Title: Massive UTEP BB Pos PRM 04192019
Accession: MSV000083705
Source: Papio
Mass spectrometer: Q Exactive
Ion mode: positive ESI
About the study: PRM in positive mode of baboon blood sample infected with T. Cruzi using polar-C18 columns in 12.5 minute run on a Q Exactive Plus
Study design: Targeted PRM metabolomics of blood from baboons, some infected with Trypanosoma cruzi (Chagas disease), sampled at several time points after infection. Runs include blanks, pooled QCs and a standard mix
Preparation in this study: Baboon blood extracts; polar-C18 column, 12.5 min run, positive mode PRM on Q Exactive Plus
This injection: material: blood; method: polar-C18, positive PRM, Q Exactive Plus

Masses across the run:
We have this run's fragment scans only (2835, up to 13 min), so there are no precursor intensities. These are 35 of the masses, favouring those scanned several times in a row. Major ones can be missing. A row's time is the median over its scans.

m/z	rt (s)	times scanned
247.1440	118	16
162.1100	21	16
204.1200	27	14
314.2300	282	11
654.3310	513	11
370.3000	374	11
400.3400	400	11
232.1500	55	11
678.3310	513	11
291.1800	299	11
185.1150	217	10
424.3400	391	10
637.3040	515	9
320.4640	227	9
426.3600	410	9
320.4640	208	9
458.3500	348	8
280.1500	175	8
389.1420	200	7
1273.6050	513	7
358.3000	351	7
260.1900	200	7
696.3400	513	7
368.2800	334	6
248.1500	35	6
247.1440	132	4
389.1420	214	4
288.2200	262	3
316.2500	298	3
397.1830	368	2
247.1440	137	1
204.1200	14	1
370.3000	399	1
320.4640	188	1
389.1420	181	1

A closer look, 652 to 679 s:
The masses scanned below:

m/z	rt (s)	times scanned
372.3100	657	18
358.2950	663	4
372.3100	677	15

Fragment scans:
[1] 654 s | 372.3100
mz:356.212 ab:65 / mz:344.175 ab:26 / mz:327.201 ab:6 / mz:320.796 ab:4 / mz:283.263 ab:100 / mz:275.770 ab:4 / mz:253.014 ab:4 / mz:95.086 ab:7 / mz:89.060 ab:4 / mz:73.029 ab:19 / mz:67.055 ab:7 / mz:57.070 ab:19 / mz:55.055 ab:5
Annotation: Best ion formula, uncertain: C21H42NO4+. The call may need more than this one scan. Estimated probability 0.69.
Assigned peaks: 55.055 = C4H7+; 57.070 = C4H9+; 67.055 = C5H7+; 73.029 = C3H5O2+; 95.086 = C7H11+; 283.263 = C18H35O2+

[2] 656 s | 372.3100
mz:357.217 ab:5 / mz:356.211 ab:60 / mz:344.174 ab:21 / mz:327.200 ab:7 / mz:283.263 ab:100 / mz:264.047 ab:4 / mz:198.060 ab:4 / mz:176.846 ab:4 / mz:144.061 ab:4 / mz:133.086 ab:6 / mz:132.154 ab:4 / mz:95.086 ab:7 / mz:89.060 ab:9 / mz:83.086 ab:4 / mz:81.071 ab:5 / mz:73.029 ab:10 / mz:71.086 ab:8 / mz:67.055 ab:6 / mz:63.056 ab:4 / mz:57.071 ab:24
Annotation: Best ion formula, uncertain: C21H42NO4+. The call may need more than this one scan. Estimated probability 0.71.
Assigned peaks: 57.071 = C4H9+; 67.055 = C5H7+; 71.086 = C5H11+; 73.029 = C3H5O2+; 81.071 = C6H9+; 95.086 = C7H11+; 283.263 = C18H35O2+

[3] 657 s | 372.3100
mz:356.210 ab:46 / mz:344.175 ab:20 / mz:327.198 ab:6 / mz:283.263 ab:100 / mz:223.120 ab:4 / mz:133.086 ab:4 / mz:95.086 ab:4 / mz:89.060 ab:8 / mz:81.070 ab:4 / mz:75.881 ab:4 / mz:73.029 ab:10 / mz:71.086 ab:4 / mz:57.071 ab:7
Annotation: Best ion formula, uncertain: C21H42NO4+. The call may need more than this one scan. Estimated probability 0.70.
Assigned peaks: 57.071 = C4H9+; 71.086 = C5H11+; 73.029 = C3H5O2+; 81.070 = C6H9+; 95.086 = C7H11+; 283.263 = C18H35O2+

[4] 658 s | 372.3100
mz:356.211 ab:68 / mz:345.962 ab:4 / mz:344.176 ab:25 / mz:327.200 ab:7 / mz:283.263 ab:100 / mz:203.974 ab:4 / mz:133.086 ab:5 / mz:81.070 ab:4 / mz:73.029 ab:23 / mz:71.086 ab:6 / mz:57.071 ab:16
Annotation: Best ion formula, uncertain: C21H42NO4+. The call may need more than this one scan. Estimated probability 0.71.
Assigned peaks: 57.071 = C4H9+; 71.086 = C5H11+; 73.029 = C3H5O2+; 81.070 = C6H9+; 283.263 = C18H35O2+

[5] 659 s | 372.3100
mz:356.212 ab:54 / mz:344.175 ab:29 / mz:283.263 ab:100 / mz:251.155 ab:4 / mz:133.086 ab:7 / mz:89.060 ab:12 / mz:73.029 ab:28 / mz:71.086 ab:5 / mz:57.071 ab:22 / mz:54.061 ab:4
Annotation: Best ion formula, uncertain: C21H42NO4+. The call may need more than this one scan. Estimated probability 0.67.
Assigned peaks: 57.071 = C4H9+; 71.086 = C5H11+; 73.029 = C3H5O2+; 283.263 = C18H35O2+

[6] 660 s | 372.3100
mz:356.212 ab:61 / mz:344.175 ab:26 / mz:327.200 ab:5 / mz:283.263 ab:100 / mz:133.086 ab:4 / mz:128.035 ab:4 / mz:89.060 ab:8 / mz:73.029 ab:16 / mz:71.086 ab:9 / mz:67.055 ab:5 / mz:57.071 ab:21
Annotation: Best ion formula, uncertain: C21H42NO4+. The call may need more than this one scan. Estimated probability 0.68.
Assigned peaks: 57.071 = C4H9+; 67.055 = C5H7+; 71.086 = C5H11+; 73.029 = C3H5O2+; 283.263 = C18H35O2+

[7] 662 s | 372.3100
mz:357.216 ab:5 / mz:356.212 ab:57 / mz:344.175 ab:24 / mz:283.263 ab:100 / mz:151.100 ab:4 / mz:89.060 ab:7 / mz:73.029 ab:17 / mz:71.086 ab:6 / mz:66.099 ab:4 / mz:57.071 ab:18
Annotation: Best ion formula, uncertain: C21H42NO4+. The call may need more than this one scan. Estimated probability 0.65.
Assigned peaks: 57.071 = C4H9+; 71.086 = C5H11+; 73.029 = C3H5O2+; 283.263 = C18H35O2+

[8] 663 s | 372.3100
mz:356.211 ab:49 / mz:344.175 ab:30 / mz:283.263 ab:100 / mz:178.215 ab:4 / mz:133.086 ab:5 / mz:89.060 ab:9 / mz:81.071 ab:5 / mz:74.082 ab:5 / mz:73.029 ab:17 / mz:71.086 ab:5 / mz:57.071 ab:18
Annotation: Best ion formula, uncertain: C21H42NO4+. The call may need more than this one scan. Estimated probability 0.69.
Assigned peaks: 57.071 = C4H9+; 71.086 = C5H11+; 73.029 = C3H5O2+; 81.071 = C6H9+; 283.263 = C18H35O2+

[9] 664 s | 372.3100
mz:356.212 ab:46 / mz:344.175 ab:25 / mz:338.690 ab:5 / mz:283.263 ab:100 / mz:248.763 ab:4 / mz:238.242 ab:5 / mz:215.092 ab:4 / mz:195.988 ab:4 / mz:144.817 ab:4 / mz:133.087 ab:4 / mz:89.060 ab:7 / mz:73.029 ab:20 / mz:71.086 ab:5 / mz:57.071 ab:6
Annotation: Best ion formula, uncertain: C21H42NO4+. The call may need more than this one scan. Estimated probability 0.64.
Assigned peaks: 57.071 = C4H9+; 71.086 = C5H11+; 73.029 = C3H5O2+; 283.263 = C18H35O2+

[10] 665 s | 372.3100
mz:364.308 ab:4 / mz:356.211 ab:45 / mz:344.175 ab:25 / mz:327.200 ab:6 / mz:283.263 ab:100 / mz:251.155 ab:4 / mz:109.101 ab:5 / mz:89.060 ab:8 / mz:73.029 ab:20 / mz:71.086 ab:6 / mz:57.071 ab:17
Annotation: Best ion formula, uncertain: C21H42NO4+. The call may need more than this one scan. Estimated probability 0.68.
Assigned peaks: 57.071 = C4H9+; 71.086 = C5H11+; 73.029 = C3H5O2+; 109.101 = C8H13+; 283.263 = C18H35O2+

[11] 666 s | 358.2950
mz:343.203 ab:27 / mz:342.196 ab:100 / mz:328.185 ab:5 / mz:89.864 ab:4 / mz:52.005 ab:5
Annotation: Best ion formula, uncertain: C20H40NO4+. Another ion of the same compound would help confirm this.

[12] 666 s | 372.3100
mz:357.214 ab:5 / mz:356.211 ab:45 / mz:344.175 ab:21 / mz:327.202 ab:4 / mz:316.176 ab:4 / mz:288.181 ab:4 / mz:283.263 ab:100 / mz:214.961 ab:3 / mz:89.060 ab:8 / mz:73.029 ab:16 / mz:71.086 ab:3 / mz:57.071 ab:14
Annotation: Best ion formula, uncertain: C21H42NO4+. The call may need more than this one scan. Estimated probability 0.67.
Assigned peaks: 57.071 = C4H9+; 73.029 = C3H5O2+; 283.263 = C18H35O2+

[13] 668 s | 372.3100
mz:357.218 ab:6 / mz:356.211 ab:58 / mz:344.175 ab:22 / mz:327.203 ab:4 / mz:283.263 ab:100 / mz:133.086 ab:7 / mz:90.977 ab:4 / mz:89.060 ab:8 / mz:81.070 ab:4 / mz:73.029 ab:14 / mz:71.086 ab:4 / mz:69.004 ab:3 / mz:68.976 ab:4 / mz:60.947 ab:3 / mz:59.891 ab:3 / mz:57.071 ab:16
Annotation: Best ion formula, uncertain: C21H42NO4+. The call may need more than this one scan. Estimated probability 0.61.
Assigned peaks: 57.071 = C4H9+; 71.086 = C5H11+; 73.029 = C3H5O2+; 81.070 = C6H9+; 283.263 = C18H35O2+

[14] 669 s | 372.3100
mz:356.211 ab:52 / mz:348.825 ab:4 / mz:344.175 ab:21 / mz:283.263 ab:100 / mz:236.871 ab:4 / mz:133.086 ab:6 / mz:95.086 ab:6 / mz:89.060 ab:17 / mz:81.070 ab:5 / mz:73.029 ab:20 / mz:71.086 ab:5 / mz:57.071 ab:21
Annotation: Best ion formula, uncertain: C21H42NO4+. The call may need more than this one scan. Estimated probability 0.69.
Assigned peaks: 57.071 = C4H9+; 71.086 = C5H11+; 73.029 = C3H5O2+; 81.070 = C6H9+; 95.086 = C7H11+; 283.263 = C18H35O2+

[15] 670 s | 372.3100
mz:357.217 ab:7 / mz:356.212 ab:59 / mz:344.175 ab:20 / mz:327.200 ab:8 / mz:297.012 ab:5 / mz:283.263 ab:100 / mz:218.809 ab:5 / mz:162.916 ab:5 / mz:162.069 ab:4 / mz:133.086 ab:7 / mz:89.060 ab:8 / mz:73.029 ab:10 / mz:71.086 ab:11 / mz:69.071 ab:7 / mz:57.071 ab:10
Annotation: Best ion formula, uncertain: C21H42NO4+. The call may need more than this one scan. Estimated probability 0.63.
Assigned peaks: 57.071 = C4H9+; 69.071 = C5H9+; 71.086 = C5H11+; 73.029 = C3H5O2+; 283.263 = C18H35O2+

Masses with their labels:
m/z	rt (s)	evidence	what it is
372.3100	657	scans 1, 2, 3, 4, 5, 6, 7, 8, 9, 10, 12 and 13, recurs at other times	tentatively C21H42NO4+ (perhaps background, or a peak's tail)
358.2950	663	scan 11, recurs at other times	tentatively C20H40NO4+ (perhaps background, or a peak's tail)
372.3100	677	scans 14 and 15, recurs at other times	tentatively C21H42NO4+ (perhaps background, or a peak's tail)